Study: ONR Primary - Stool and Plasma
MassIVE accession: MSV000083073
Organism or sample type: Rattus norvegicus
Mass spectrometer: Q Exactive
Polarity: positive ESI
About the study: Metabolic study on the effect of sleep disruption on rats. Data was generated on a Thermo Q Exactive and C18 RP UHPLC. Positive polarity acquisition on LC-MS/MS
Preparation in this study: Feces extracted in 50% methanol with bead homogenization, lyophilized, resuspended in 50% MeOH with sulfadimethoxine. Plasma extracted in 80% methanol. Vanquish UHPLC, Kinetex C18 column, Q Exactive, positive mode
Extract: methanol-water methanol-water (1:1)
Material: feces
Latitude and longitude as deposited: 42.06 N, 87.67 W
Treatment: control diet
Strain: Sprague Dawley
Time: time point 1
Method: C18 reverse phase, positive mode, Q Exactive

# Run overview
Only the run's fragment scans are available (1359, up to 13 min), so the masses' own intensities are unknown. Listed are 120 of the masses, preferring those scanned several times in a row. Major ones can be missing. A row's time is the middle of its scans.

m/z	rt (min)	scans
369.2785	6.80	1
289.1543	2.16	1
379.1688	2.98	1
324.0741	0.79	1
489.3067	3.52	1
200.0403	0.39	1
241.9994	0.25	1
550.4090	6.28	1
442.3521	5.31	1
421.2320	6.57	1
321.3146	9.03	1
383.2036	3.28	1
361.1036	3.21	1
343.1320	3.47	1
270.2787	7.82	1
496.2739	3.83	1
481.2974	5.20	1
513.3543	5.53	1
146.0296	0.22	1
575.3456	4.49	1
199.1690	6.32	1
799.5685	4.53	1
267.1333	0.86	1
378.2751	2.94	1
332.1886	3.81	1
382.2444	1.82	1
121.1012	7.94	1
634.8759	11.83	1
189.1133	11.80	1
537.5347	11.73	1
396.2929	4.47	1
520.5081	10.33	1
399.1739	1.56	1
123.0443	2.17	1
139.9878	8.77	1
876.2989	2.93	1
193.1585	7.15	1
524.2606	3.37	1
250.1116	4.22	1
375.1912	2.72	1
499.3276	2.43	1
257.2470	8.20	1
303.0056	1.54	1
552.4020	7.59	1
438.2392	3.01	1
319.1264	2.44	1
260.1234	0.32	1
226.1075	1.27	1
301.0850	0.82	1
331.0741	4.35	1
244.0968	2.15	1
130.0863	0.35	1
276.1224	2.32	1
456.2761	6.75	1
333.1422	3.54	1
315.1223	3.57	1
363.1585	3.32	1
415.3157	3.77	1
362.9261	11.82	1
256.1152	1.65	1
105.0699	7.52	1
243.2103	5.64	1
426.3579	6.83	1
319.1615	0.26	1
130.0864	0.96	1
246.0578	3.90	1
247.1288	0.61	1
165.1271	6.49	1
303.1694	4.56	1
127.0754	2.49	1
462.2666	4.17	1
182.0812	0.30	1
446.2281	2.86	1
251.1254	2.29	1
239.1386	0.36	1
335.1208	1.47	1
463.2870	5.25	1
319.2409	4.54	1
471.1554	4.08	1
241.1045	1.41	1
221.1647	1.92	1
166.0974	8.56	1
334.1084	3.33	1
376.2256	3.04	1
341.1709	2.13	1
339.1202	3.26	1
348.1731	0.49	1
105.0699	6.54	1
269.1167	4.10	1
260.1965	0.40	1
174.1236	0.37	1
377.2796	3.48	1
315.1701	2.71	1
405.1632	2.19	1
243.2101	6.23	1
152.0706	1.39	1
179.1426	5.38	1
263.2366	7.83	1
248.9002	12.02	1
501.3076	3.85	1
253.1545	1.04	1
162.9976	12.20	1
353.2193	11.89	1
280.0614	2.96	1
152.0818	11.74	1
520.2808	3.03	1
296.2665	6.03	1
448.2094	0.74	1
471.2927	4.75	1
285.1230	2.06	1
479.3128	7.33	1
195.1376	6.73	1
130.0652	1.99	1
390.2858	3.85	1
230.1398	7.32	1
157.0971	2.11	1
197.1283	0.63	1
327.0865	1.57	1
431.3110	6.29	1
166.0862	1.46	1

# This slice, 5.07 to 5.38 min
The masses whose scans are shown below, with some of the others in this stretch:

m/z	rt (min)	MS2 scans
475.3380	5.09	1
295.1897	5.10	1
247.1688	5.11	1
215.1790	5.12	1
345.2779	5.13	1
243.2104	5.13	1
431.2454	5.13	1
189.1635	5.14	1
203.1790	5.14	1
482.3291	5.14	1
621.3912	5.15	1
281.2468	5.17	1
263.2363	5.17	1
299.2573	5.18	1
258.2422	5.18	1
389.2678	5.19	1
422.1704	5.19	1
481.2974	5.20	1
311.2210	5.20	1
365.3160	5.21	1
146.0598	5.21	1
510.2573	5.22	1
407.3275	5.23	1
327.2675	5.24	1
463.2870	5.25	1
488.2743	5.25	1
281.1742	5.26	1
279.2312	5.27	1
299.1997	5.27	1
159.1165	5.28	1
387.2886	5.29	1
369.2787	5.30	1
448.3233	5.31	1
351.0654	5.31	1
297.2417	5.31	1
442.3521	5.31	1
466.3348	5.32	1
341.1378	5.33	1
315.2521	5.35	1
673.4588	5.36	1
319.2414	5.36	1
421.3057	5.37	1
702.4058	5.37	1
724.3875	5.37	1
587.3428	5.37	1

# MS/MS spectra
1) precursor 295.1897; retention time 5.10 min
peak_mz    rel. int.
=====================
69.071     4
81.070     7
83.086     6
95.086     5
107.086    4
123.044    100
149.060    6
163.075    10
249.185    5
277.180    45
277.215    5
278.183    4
Likely formula C17H26O4 ([M+H]+, ion C17H27O4+). Confidence 0.99.
Peak assignments: 69.071 = C5H9+; 81.070 = C6H9+; 83.086 = C6H11+; 95.086 = C7H11+; 107.086 = C8H11+ (loss of C9H16O4); 123.044 = C7H7O2+ (loss of C10H20O2); 149.060 = C9H9O2+ (loss of C8H18O2); 163.075 = C10H11O2+ (loss of C7H16O2); 249.185 = C16H25O2+ (loss of CH2O2); 277.180 = C17H25O3+ (loss of H2O)
Possible structures for C17H26O4 [M+H]+ (probability): O=C(O)CCCCCCCCCCc1cc(O)cc(O)c1 (in silico), p=0.20; 11-(3,4-dihydroxyphenyl)undecanoic acid, O=C(O)CCCCCCCCCCc1ccc(O)c(O)c1, p=0.04; none of these, p=0.76

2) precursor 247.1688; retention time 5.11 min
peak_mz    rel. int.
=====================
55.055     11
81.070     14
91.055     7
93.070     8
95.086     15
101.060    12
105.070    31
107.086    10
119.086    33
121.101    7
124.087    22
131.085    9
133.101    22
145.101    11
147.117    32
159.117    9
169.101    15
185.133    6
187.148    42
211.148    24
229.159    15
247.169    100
Ion formula C16H23O2+; adduct and structure open. Confidence 1.00.
Peak assignments: 55.055 = C4H7+ (loss of C12H16O2); 81.070 = C6H9+ (loss of C10H14O2); 91.055 = C7H7+ (loss of C9H16O2); 93.070 = C7H9+ (loss of C9H14O2); 95.086 = C7H11+ (loss of C9H12O2); 101.060 = C5H9O2+ (loss of C11H14); 105.070 = C8H9+ (loss of C8H14O2); 107.086 = C8H11+ (loss of C8H12O2); 119.086 = C9H11+ (loss of C7H12O2); 121.101 = C9H13+ (loss of C7H10O2); 131.085 = C10H11+ (loss of C6H12O2); 133.101 = C10H13+ (loss of C6H10O2); 145.101 = C11H13+ (loss of C5H10O2); 147.117 = C11H15+ (loss of C5H8O2); 159.117 = C12H15+ (loss of C4H8O2); 169.101 = C13H13+; 185.133 = C14H17+ (loss of C2H6O2); 187.148 = C14H19+ (loss of C2H4O2); 211.148 = C16H19+ (loss of 2 H2O); 229.159 = C16H21O+ (loss of H2O); 247.169 = C16H23O2+ precursor

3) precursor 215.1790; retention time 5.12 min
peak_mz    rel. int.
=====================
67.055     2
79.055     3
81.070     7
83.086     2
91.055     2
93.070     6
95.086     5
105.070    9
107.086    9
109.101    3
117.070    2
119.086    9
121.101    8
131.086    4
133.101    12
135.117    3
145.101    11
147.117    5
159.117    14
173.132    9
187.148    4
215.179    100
Ion formula C16H23+; adduct and structure open. Confidence 1.00.
Peak assignments: 67.055 = C5H7+ (loss of C11H16); 79.055 = C6H7+ (loss of C10H16); 81.070 = C6H9+ (loss of C10H14); 83.086 = C6H11+ (loss of C10H12); 91.055 = C7H7+ (loss of C9H16); 93.070 = C7H9+ (loss of C9H14); 95.086 = C7H11+ (loss of C9H12); 105.070 = C8H9+ (loss of C8H14); 107.086 = C8H11+ (loss of C8H12); 109.101 = C8H13+ (loss of C8H10); 117.070 = C9H9+ (loss of C7H14); 119.086 = C9H11+ (loss of C7H12); 121.101 = C9H13+ (loss of C7H10); 131.086 = C10H11+ (loss of C6H12); 133.101 = C10H13+ (loss of C6H10); 135.117 = C10H15+ (loss of C6H8); 145.101 = C11H13+ (loss of C5H10); 147.117 = C11H15+ (loss of C5H8); 159.117 = C12H15+ (loss of C4H8); 173.132 = C13H17+ (loss of C3H6); 187.148 = C14H19+ (loss of C2H4); 215.179 = C16H23+ precursor

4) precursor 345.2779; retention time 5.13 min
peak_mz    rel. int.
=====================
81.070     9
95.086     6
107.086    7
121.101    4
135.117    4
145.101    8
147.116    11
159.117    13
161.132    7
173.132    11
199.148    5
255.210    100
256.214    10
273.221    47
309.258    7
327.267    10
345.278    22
Ion formula C23H37O2+; adduct and structure open. Confidence 0.99. Likely class: Steroids and steroid derivatives.
Peak assignments: 81.070 = C6H9+; 95.086 = C7H11+; 107.086 = C8H11+; 121.101 = C9H13+; 135.117 = C10H15+; 145.101 = C11H13+; 147.116 = C11H15+ (loss of C12H22O2); 159.117 = C12H15+ (loss of C11H22O2); 161.132 = C12H17+ (loss of C11H20O2); 173.132 = C13H17+ (loss of C10H20O2); 199.148 = C15H19+ (loss of C8H18O2); 255.210 = C19H27+ (loss of C4H10O2); 273.221 = C19H29O+ (loss of C4H8O); 309.258 = C23H33+ (loss of 2 H2O); 345.278 = C23H37O2+ precursor

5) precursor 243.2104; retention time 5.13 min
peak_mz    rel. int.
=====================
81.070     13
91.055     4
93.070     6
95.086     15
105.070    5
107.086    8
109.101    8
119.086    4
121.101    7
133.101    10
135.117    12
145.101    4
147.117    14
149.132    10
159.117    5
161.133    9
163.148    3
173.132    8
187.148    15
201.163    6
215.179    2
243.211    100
Ion formula C18H27+; adduct and structure open. Confidence 1.00.
Peak assignments: 81.070 = C6H9+ (loss of C12H18); 91.055 = C7H7+ (loss of C11H20); 93.070 = C7H9+ (loss of C11H18); 95.086 = C7H11+ (loss of C11H16); 105.070 = C8H9+ (loss of C10H18); 107.086 = C8H11+ (loss of C10H16); 109.101 = C8H13+ (loss of C10H14); 119.086 = C9H11+ (loss of C9H16); 121.101 = C9H13+ (loss of C9H14); 133.101 = C10H13+ (loss of C8H14); 135.117 = C10H15+ (loss of C8H12); 145.101 = C11H13+ (loss of C7H14); 147.117 = C11H15+ (loss of C7H12); 149.132 = C11H17+ (loss of C7H10); 159.117 = C12H15+ (loss of C6H12); 161.133 = C12H17+ (loss of C6H10); 163.148 = C12H19+ (loss of C6H8); 173.132 = C13H17+ (loss of C5H10); 187.148 = C14H19+ (loss of C4H8); 201.163 = C15H21+ (loss of C3H6); 215.179 = C16H23+ (loss of C2H4); 243.211 = C18H27+ precursor

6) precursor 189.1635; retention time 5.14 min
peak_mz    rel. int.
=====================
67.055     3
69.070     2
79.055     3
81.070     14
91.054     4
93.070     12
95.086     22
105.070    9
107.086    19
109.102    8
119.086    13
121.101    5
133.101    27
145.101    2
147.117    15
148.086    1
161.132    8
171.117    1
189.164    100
Ion formula C14H21+; adduct and structure open. Confidence 1.00.
Peak assignments: 67.055 = C5H7+ (loss of C9H14); 69.070 = C5H9+ (loss of C9H12); 79.055 = C6H7+ (loss of C8H14); 81.070 = C6H9+ (loss of C8H12); 91.054 = C7H7+ (loss of C7H14); 93.070 = C7H9+ (loss of C7H12); 95.086 = C7H11+ (loss of C7H10); 105.070 = C8H9+ (loss of C6H12); 107.086 = C8H11+ (loss of C6H10); 109.102 = C8H13+ (loss of C6H8); 119.086 = C9H11+ (loss of C5H10); 121.101 = C9H13+ (loss of C5H8); 133.101 = C10H13+ (loss of C4H8); 145.101 = C11H13+ (loss of C3H8); 147.117 = C11H15+ (loss of C3H6); 161.132 = C12H17+ (loss of C2H4); 189.164 = C14H21+ precursor

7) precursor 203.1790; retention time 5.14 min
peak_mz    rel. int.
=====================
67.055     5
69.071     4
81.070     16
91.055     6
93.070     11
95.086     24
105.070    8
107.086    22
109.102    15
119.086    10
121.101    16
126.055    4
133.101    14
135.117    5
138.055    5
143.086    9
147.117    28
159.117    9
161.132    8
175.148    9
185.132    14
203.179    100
Ion formula C15H23+; adduct and structure open. Confidence 1.00.
Peak assignments: 67.055 = C5H7+ (loss of C10H16); 69.071 = C5H9+ (loss of C10H14); 81.070 = C6H9+ (loss of C9H14); 91.055 = C7H7+ (loss of C8H16); 93.070 = C7H9+ (loss of C8H14); 95.086 = C7H11+ (loss of C8H12); 105.070 = C8H9+ (loss of C7H14); 107.086 = C8H11+ (loss of C7H12); 109.102 = C8H13+ (loss of C7H10); 119.086 = C9H11+ (loss of C6H12); 121.101 = C9H13+ (loss of C6H10); 133.101 = C10H13+ (loss of C5H10); 135.117 = C10H15+ (loss of C5H8); 147.117 = C11H15+ (loss of C4H8); 159.117 = C12H15+ (loss of C3H8); 161.132 = C12H17+ (loss of C3H6); 175.148 = C13H19+ (loss of C2H4); 203.179 = C15H23+ precursor

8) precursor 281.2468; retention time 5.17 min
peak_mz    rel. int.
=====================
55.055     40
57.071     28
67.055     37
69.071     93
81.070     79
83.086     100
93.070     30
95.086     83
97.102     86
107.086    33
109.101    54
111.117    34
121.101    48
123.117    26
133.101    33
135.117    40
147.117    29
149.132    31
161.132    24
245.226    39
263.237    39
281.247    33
Ion formula C18H33O2+; adduct and structure open. Confidence 1.00. Likely class: Fatty Acyls.
Peak assignments: 55.055 = C4H7+; 57.071 = C4H9+; 67.055 = C5H7+; 69.071 = C5H9+; 81.070 = C6H9+; 83.086 = C6H11+ (loss of C12H22O2); 93.070 = C7H9+ (loss of C11H24O2); 95.086 = C7H11+ (loss of C11H22O2); 97.102 = C7H13+ (loss of C11H20O2); 107.086 = C8H11+ (loss of C10H22O2); 109.101 = C8H13+ (loss of C10H20O2); 111.117 = C8H15+ (loss of C10H18O2); 121.101 = C9H13+ (loss of C9H20O2); 123.117 = C9H15+ (loss of C9H18O2); 133.101 = C10H13+; 135.117 = C10H15+ (loss of C8H18O2); 147.117 = C11H15+; 149.132 = C11H17+ (loss of C7H16O2); 245.226 = C18H29+ (loss of 2 H2O); 263.237 = C18H31O+ (loss of H2O); 281.247 = C18H33O2+ precursor

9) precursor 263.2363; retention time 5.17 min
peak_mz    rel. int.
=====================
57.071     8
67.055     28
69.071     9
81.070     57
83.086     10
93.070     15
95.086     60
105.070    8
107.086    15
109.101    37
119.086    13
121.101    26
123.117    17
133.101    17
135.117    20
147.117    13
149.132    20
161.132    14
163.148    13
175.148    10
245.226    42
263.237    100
Ion formula C18H31O+; adduct and structure open. Confidence 1.00.
Peak assignments: 57.071 = C4H9+; 67.055 = C5H7+ (loss of C13H24O); 69.071 = C5H9+ (loss of C13H22O); 81.070 = C6H9+ (loss of C12H22O); 83.086 = C6H11+ (loss of C12H20O); 93.070 = C7H9+ (loss of C11H22O); 95.086 = C7H11+ (loss of C11H20O); 105.070 = C8H9+ (loss of C10H22O); 107.086 = C8H11+ (loss of C10H20O); 109.101 = C8H13+ (loss of C10H18O); 119.086 = C9H11+ (loss of C9H20O); 121.101 = C9H13+ (loss of C9H18O); 123.117 = C9H15+ (loss of C9H16O); 133.101 = C10H13+ (loss of C8H18O); 135.117 = C10H15+ (loss of C8H16O); 147.117 = C11H15+ (loss of C7H16O); 149.132 = C11H17+ (loss of C7H14O); 161.132 = C12H17+ (loss of C6H14O); 163.148 = C12H19+ (loss of C6H12O); 175.148 = C13H19+ (loss of C5H12O); 245.226 = C18H29+ (loss of H2O); 263.237 = C18H31O+ precursor

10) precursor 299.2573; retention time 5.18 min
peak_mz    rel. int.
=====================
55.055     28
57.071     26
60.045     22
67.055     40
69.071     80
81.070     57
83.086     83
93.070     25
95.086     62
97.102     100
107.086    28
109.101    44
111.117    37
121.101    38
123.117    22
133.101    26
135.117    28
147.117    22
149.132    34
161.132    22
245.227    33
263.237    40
Ion formula C18H35O3+; adduct and structure open. Confidence 1.00.
Peak assignments: 55.055 = C4H7+; 57.071 = C4H9+; 67.055 = C5H7+; 69.071 = C5H9+; 81.070 = C6H9+; 83.086 = C6H11+; 93.070 = C7H9+; 95.086 = C7H11+; 97.102 = C7H13+; 107.086 = C8H11+; 109.101 = C8H13+ (loss of C10H22O3); 111.117 = C8H15+ (loss of C10H20O3); 121.101 = C9H13+; 123.117 = C9H15+ (loss of C9H20O3); 133.101 = C10H13+; 135.117 = C10H15+; 147.117 = C11H15+; 149.132 = C11H17+; 161.132 = C12H17+; 245.227 = C18H29+ (loss of 3 H2O); 263.237 = C18H31O+ (loss of 2 H2O)

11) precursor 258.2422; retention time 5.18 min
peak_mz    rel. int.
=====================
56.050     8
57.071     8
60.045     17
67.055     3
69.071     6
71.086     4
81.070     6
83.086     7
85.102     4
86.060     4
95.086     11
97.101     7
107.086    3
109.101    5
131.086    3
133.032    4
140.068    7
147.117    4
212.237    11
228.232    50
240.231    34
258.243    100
Ion formula C15H32NO2+; adduct and structure open. Confidence 1.00.
Peak assignments: 56.050 = C3H6N+; 57.071 = C4H9+; 60.045 = C2H6NO+ (loss of C13H26O); 67.055 = C5H7+; 69.071 = C5H9+ (loss of C10H23NO2); 71.086 = C5H11+ (loss of C10H21NO2); 81.070 = C6H9+; 83.086 = C6H11+ (loss of C9H21NO2); 85.102 = C6H13+ (loss of C9H19NO2); 86.060 = C4H8NO+ (loss of C11H24O); 95.086 = C7H11+; 97.101 = C7H13+ (loss of C8H19NO2); 107.086 = C8H11+; 109.101 = C8H13+; 212.237 = C14H30N+ (loss of CH2O2); 228.232 = C14H30NO+ (loss of CH2O); 258.243 = C15H32NO2+ precursor

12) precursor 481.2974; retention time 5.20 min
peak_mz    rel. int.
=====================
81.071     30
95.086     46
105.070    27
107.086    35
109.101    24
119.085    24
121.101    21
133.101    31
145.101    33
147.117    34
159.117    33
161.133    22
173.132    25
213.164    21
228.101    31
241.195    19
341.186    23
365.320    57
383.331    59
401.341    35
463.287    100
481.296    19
Ion formula C27H45O5S+; adduct and structure open. Confidence 0.97. Likely class: Steroids and steroid derivatives.
Peak assignments: 81.071 = C6H9+; 95.086 = C7H11+; 105.070 = C8H9+; 107.086 = C8H11+; 109.101 = C8H13+; 119.085 = C9H11+; 121.101 = C9H13+; 133.101 = C10H13+; 145.101 = C11H13+; 147.117 = C11H15+; 159.117 = C12H15+; 161.133 = C12H17+; 173.132 = C13H17+; 213.164 = C16H21+; 241.195 = C18H25+; 383.331 = C27H43O+ (loss of H2O4S); 401.341 = C27H45O2+ (loss of SO3); 463.287 = C27H43O4S+ (loss of H2O); 481.296 = C27H45O5S+ precursor

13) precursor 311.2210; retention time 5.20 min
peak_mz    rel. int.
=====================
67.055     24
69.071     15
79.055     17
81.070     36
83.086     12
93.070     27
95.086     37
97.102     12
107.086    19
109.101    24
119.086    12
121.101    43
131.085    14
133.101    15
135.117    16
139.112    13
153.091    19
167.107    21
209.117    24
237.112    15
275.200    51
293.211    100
Ion formula C18H31O4+; adduct and structure open. Confidence 1.00.
Peak assignments: 67.055 = C5H7+; 69.071 = C5H9+; 79.055 = C6H7+; 81.070 = C6H9+; 83.086 = C6H11+; 93.070 = C7H9+; 95.086 = C7H11+; 97.102 = C7H13+; 107.086 = C8H11+; 109.101 = C8H13+; 119.086 = C9H11+ (loss of C9H20O4); 121.101 = C9H13+ (loss of C9H18O4); 131.085 = C10H11+; 133.101 = C10H13+ (loss of C8H18O4); 135.117 = C10H15+ (loss of C8H16O4); 139.112 = C9H15O+ (loss of C9H16O3); 153.091 = C9H13O2+ (loss of C9H18O2); 167.107 = C10H15O2+ (loss of C8H16O2); 209.117 = C12H17O3+ (loss of C6H14O); 275.200 = C18H27O2+ (loss of 2 H2O); 293.211 = C18H29O3+ (loss of H2O)

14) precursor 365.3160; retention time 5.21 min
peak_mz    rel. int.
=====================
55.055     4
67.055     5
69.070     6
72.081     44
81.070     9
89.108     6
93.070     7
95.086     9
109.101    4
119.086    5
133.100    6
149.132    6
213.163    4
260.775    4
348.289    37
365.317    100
Ion formula C22H41N2O2+; adduct and structure open. Confidence 1.00.
Peak assignments: 55.055 = C4H7+; 67.055 = C5H7+; 69.070 = C5H9+; 72.081 = C4H10N+; 81.070 = C6H9+; 89.108 = C4H13N2+; 93.070 = C7H9+; 95.086 = C7H11+; 109.101 = C8H13+; 119.086 = C9H11+; 133.100 = C10H13+; 149.132 = C11H17+; 348.289 = C22H38NO2+ (loss of NH3); 365.317 = C22H41N2O2+ precursor

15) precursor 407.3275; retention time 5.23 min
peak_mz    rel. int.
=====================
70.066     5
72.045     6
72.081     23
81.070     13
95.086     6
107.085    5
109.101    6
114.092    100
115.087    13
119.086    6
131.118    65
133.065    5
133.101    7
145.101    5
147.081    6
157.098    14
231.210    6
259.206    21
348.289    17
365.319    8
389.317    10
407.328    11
Likely formula C24H42N2O3 ([M+H]+, ion C24H43N2O3+). Confidence 0.71.
Peak assignments: 70.066 = C4H8N+; 72.045 = C3H6NO+; 72.081 = C4H10N+; 81.070 = C6H9+; 95.086 = C7H11+; 107.085 = C8H11+; 109.101 = C8H13+; 114.092 = C6H12NO+; 115.087 = C5H11N2O+; 119.086 = C9H11+; 131.118 = C6H15N2O+; 133.065 = C9H9O+; 133.101 = C10H13+; 145.101 = C11H13+; 147.081 = C10H11O+; 157.098 = C7H13N2O2+; 259.206 = C18H27O+ (loss of C6H16N2O2); 348.289 = C22H38NO2+ (loss of C2H5NO); 389.317 = C24H41N2O2+ (loss of H2O); 407.328 = C24H43N2O3+ precursor

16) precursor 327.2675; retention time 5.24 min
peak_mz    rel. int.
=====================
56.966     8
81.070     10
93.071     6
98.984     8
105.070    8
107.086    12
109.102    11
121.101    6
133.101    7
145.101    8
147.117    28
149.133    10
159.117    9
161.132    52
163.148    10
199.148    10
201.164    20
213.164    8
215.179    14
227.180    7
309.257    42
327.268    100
Ion formula C23H35O+; adduct and structure open. Confidence 1.00.
Peak assignments: 81.070 = C6H9+; 93.071 = C7H9+; 105.070 = C8H9+; 107.086 = C8H11+; 109.102 = C8H13+; 121.101 = C9H13+; 133.101 = C10H13+ (loss of C13H22O); 145.101 = C11H13+ (loss of C12H22O); 147.117 = C11H15+ (loss of C12H20O); 149.133 = C11H17+ (loss of C12H18O); 159.117 = C12H15+ (loss of C11H20O); 161.132 = C12H17+ (loss of C11H18O); 163.148 = C12H19+ (loss of C11H16O); 199.148 = C15H19+ (loss of C8H16O); 201.164 = C15H21+ (loss of C8H14O); 213.164 = C16H21+ (loss of C7H14O); 215.179 = C16H23+ (loss of C7H12O); 227.180 = C17H23+ (loss of C6H12O); 309.257 = C23H33+ (loss of H2O); 327.268 = C23H35O+ precursor
Possible structures for C23H34O [M+H]+ (probability): C=C1C=CCC23CCC4C(CCC5CC(O)CCC54C)C2CCC13, p=0.07; C#CC(C)C1CCC2C3CC=C4CC(O)CCC4(C)C3CCC12C, p=0.06; CC1CC(O)CC2CCC3=C4CCC5CCCCC5C4=CCC3C12, p=0.03; none of these, p=0.84

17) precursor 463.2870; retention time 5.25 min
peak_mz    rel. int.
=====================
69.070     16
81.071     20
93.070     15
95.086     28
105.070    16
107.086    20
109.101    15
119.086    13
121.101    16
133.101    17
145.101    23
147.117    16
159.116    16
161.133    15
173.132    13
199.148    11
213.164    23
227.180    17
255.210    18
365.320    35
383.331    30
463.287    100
Likely formula C27H46O6S ([M+H-2H2O]+, ion C27H43O4S+). Confidence 0.90. Likely class: Steroids and steroid derivatives.
Peak assignments: 69.070 = C5H9+; 81.071 = C6H9+; 93.070 = C7H9+; 95.086 = C7H11+; 105.070 = C8H9+; 107.086 = C8H11+; 109.101 = C8H13+; 119.086 = C9H11+; 121.101 = C9H13+; 133.101 = C10H13+; 145.101 = C11H13+; 147.117 = C11H15+; 159.116 = C12H15+; 161.133 = C12H17+; 199.148 = C15H19+; 213.164 = C16H21+; 227.180 = C17H23+; 365.320 = C27H41+ (loss of H2O4S); 383.331 = C27H43O+ (loss of SO3); 463.287 = C27H43O4S+ precursor

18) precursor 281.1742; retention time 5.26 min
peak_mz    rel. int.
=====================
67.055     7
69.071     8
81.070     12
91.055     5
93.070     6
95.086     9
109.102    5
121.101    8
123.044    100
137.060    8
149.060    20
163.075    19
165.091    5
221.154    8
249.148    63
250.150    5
Likely formula C16H24O4 ([M+H]+, ion C16H25O4+). Confidence 0.99.
Peak assignments: 67.055 = C5H7+; 69.071 = C5H9+; 81.070 = C6H9+; 91.055 = C7H7+ (loss of C9H18O4); 93.070 = C7H9+ (loss of C9H16O4); 95.086 = C7H11+ (loss of C9H14O4); 109.102 = C8H13+ (loss of C8H12O4); 121.101 = C9H13+ (loss of C7H12O4); 123.044 = C7H7O2+ (loss of C9H18O2); 137.060 = C8H9O2+ (loss of C8H16O2); 149.060 = C9H9O2+ (loss of C7H16O2); 163.075 = C10H11O2+ (loss of C6H14O2); 165.091 = C10H13O2+ (loss of C6H12O2); 221.154 = C14H21O2+ (loss of C2H4O2); 249.148 = C15H21O3+ (loss of CH4O)

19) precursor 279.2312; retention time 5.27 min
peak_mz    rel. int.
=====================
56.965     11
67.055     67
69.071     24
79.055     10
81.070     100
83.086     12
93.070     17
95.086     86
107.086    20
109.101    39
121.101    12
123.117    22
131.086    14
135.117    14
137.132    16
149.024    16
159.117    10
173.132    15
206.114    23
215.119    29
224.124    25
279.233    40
Ion formula C18H31O2+; adduct and structure open. Confidence 1.00. Likely class: Fatty Acyls.
Peak assignments: 67.055 = C5H7+; 69.071 = C5H9+; 79.055 = C6H7+; 81.070 = C6H9+ (loss of C12H22O2); 83.086 = C6H11+ (loss of C12H20O2); 93.070 = C7H9+ (loss of C11H22O2); 95.086 = C7H11+ (loss of C11H20O2); 107.086 = C8H11+ (loss of C10H20O2); 109.101 = C8H13+ (loss of C10H18O2); 121.101 = C9H13+ (loss of C9H18O2); 123.117 = C9H15+ (loss of C9H16O2); 131.086 = C10H11+; 135.117 = C10H15+ (loss of C8H16O2); 137.132 = C10H17+ (loss of C8H14O2); 279.233 = C18H31O2+ precursor

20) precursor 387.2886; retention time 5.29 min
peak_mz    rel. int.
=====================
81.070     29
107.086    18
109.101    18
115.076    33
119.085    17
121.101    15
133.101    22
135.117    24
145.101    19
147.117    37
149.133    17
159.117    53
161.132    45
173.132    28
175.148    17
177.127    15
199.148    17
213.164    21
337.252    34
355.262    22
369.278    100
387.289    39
Ion formula C25H39O3+; adduct and structure open. Confidence 1.00.
Peak assignments: 81.070 = C6H9+; 107.086 = C8H11+; 109.101 = C8H13+; 115.076 = C6H11O2+; 119.085 = C9H11+; 121.101 = C9H13+; 133.101 = C10H13+; 135.117 = C10H15+; 145.101 = C11H13+; 147.117 = C11H15+; 149.133 = C11H17+; 159.117 = C12H15+; 161.132 = C12H17+; 173.132 = C13H17+; 175.148 = C13H19+; 177.127 = C12H17O+; 199.148 = C15H19+ (loss of C10H20O3); 213.164 = C16H21+ (loss of C9H18O3); 355.262 = C24H35O2+ (loss of CH4O); 369.278 = C25H37O2+ (loss of H2O); 387.289 = C25H39O3+ precursor

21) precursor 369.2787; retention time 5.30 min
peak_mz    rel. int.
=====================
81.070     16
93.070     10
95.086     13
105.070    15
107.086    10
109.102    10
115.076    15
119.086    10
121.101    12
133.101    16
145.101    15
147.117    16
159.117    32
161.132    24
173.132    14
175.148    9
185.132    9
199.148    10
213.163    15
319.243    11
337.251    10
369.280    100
Ion formula C25H37O2+; adduct and structure open. Confidence 1.00.
Peak assignments: 81.070 = C6H9+; 93.070 = C7H9+; 95.086 = C7H11+; 105.070 = C8H9+; 107.086 = C8H11+; 109.102 = C8H13+; 115.076 = C6H11O2+; 119.086 = C9H11+; 121.101 = C9H13+; 133.101 = C10H13+; 145.101 = C11H13+; 147.117 = C11H15+; 159.117 = C12H15+; 161.132 = C12H17+; 173.132 = C13H17+ (loss of C12H20O2); 175.148 = C13H19+ (loss of C12H18O2); 185.132 = C14H17+ (loss of C11H20O2); 199.148 = C15H19+ (loss of C10H18O2); 213.163 = C16H21+ (loss of C9H16O2); 319.243 = C24H31+; 369.280 = C25H37O2+ precursor

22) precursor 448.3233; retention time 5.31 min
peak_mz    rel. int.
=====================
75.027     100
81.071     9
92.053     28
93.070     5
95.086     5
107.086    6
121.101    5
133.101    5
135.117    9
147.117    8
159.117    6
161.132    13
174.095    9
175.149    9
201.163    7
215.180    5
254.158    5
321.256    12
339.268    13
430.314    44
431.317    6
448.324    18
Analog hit: Met-CDCA | CSCCC(NC(=O)CCC(C)C1CCC2C3C(O)CC4CC(O)CCC4(C)C3CCC12C)C(=O)O | [M+H-H2O]+ | delta -58.0055 | -C2H2O2. Ion formula C27H46NO2S+. Treat the relationship as a lead only.
Peak assignments: 75.027 = C3H7S+; 81.071 = C6H9+; 92.053 = C3H10NS+; 93.070 = C7H9+; 95.086 = C7H11+; 107.086 = C8H11+; 121.101 = C9H13+; 133.101 = C10H13+; 135.117 = C10H15+; 147.117 = C11H15+; 159.117 = C12H15+; 161.132 = C12H17+; 174.095 = C8H16NOS+; 175.149 = C13H19+; 201.163 = C15H21+; 215.180 = C16H23+; 254.158 = C14H24NOS+ (loss of C13H22O); 339.268 = C24H35O+; 430.314 = C27H44NOS+ (loss of H2O); 448.324 = C27H46NO2S+ precursor

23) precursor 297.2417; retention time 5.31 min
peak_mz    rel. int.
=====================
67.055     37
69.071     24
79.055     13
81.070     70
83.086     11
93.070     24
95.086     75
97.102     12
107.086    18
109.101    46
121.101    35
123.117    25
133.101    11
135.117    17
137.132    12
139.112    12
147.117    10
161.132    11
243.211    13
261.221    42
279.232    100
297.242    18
Ion formula C18H33O3+; adduct and structure open. Confidence 1.00.
Peak assignments: 67.055 = C5H7+; 69.071 = C5H9+; 79.055 = C6H7+; 81.070 = C6H9+; 83.086 = C6H11+; 93.070 = C7H9+; 95.086 = C7H11+; 97.102 = C7H13+; 107.086 = C8H11+ (loss of C10H22O3); 109.101 = C8H13+ (loss of C10H20O3); 121.101 = C9H13+ (loss of C9H20O3); 123.117 = C9H15+ (loss of C9H18O3); 133.101 = C10H13+; 135.117 = C10H15+ (loss of C8H18O3); 137.132 = C10H17+ (loss of C8H16O3); 139.112 = C9H15O+ (loss of C9H18O2); 147.117 = C11H15+; 161.132 = C12H17+; 243.211 = C18H27+ (loss of 3 H2O); 261.221 = C18H29O+ (loss of 2 H2O); 279.232 = C18H31O2+ (loss of H2O); 297.242 = C18H33O3+ precursor

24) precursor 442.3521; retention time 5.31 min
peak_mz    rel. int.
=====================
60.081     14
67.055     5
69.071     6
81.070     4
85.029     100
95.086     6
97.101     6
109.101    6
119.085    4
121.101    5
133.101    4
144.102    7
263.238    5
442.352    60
[M+H]+ of CAR 18:1;O, C25H47NO5 (rule-based lipid annotation). Only the carbons, unsaturation and extra oxygens of the chain are known.
Peak assignments: 60.081 = C3H10N+; 67.055 = C5H7+; 69.071 = C5H9+; 81.070 = C6H9+; 85.029 = C4H5O2+; 95.086 = C7H11+; 97.101 = C7H13+; 109.101 = C8H13+; 119.085 = C9H11+; 121.101 = C9H13+; 133.101 = C10H13+; 144.102 = C7H14NO2+; 263.238 = C18H31O+ (loss of C7H17NO4); 442.352 = C25H48NO5+ precursor

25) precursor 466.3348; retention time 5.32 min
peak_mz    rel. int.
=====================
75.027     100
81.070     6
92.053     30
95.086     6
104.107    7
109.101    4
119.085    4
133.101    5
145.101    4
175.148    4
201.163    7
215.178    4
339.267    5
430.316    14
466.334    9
Tentatively CSCCNC(=O)CCC(C)C1CCC2C3CCC4CC(O)CCC4(C)C3CC(O)C12C or a related isomer (C27H47NO3S, [M+H]+). Confidence 0.52.
Peak assignments: 75.027 = C3H7S+; 81.070 = C6H9+; 92.053 = C3H10NS+; 95.086 = C7H11+; 104.107 = C5H14NO+; 109.101 = C8H13+; 119.085 = C9H11+; 133.101 = C10H13+; 145.101 = C11H13+; 175.148 = C13H19+; 430.316 = C27H44NOS+ (loss of 2 H2O); 466.334 = C27H48NO3S+ precursor
Possible structures for C27H47NO3S [M+H]+ (probability): CSCCNC(=O)CCC(C)C1CCC2C3CCC4CC(O)CCC4(C)C3CC(O)C12C, p=0.31; CSCCNC(=O)CCC(C)C1CCC2C3C(O)CC4CC(O)CCC4(C)C3CCC12C, p=0.19; none of these, p=0.50

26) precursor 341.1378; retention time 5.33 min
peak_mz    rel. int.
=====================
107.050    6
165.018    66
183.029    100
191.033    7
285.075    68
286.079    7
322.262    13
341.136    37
Ion formula C20H21O5+; adduct and structure open. Confidence 1.00.
Peak assignments: 107.050 = C7H7O+; 165.018 = C8H5O4+ (loss of C12H16O); 183.029 = C8H7O5+ (loss of C12H14); 285.075 = C16H13O5+ (loss of C4H8); 341.136 = C20H21O5+ precursor

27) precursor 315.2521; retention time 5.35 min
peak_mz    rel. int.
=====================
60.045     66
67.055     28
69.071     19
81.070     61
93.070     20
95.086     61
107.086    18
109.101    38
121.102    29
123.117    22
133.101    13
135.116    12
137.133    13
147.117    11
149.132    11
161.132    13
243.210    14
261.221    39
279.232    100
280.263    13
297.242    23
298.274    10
A weak lead: FA 18:1;O2, C18H34O4, [M+H]+. Confidence 0.57.
Peak assignments: 67.055 = C5H7+; 69.071 = C5H9+; 81.070 = C6H9+; 93.070 = C7H9+; 95.086 = C7H11+; 107.086 = C8H11+; 109.101 = C8H13+; 121.102 = C9H13+; 123.117 = C9H15+ (loss of C9H20O4); 133.101 = C10H13+; 135.116 = C10H15+; 137.133 = C10H17+ (loss of C8H18O4); 147.117 = C11H15+; 149.132 = C11H17+; 161.132 = C12H17+; 261.221 = C18H29O+ (loss of 3 H2O); 279.232 = C18H31O2+ (loss of 2 H2O); 297.242 = C18H33O3+ (loss of H2O)

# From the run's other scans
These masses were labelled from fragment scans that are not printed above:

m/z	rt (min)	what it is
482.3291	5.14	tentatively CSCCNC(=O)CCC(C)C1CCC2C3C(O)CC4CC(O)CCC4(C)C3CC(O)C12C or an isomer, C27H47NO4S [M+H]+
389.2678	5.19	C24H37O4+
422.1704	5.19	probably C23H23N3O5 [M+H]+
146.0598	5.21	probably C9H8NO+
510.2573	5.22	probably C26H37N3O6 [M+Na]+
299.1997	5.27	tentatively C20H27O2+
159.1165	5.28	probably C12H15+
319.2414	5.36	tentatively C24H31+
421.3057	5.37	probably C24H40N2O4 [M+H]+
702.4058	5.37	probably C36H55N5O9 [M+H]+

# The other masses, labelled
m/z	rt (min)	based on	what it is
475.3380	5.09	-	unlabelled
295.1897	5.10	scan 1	probably C17H26O4 [M+H]+
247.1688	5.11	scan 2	C16H23O2+
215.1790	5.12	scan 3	C16H23+
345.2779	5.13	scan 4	C23H37O2+
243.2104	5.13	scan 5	C18H27+
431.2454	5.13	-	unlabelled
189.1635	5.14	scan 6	C14H21+
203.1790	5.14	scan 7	C15H23+
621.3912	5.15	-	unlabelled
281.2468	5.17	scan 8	C18H33O2+
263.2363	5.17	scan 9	C18H31O+
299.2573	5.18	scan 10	C18H35O3+
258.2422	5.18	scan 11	C15H32NO2+
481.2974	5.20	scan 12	C27H45O5S+
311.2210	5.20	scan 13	C18H31O4+
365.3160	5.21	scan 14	C22H41N2O2+
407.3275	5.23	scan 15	probably C24H42N2O3 [M+H]+
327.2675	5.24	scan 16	C23H35O+
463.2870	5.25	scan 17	probably C27H46O6S [M+H-2H2O]+
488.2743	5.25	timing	probably [M+H]+ of the molecule that gives 510.2573 (C26H37N3O6)
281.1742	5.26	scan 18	probably C16H24O4 [M+H]+
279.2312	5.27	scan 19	C18H31O2+
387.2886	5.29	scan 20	C25H39O3+
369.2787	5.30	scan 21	C25H37O2+
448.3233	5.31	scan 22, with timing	probably [M+H-H2O]+ of the molecule that gives 466.3348 (C27H47NO3S)
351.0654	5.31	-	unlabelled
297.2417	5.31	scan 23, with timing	probably [M+H-H2O]+ of the molecule that gives 315.2521 (tentatively FA 18:1;O2)
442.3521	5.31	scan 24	CAR 18:1;O, C25H47NO5 [M+H]+
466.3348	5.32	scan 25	tentatively CSCCNC(=O)CCC(C)C1CCC2C3CCC4CC(O)CCC4(C)C3CC(O)C12C or an isomer, C27H47NO3S [M+H]+
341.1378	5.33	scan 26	C20H21O5+
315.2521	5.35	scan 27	tentatively FA 18:1;O2, C18H34O4 [M+H]+
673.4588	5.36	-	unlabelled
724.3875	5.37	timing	probably [M+Na]+ of the molecule that gives 702.4058 (C36H55N5O9)
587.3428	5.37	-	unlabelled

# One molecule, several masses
- At 5.22 min, 2 masses probably come from one molecule, C26H37N3O6: 510.2573 [M+Na]+ and 488.2743 [M+H]+.
- At 5.32 min, 2 masses probably come from one molecule, tentatively CSCCNC(=O)CCC(C)C1CCC2C3CCC4CC(O)CCC4(C)C3CC(O)C12C or an isomer (C27H47NO3S): 466.3348 [M+H]+ and 448.3233 [M+H-H2O]+.
- At 5.35 min, 2 masses probably come from one molecule, tentatively FA 18:1;O2 (C18H34O4): 315.2521 [M+H]+ and 297.2417 [M+H-H2O]+.
- At 5.37 min, 2 masses probably come from one molecule, C36H55N5O9: 702.4058 [M+H]+ and 724.3875 [M+Na]+.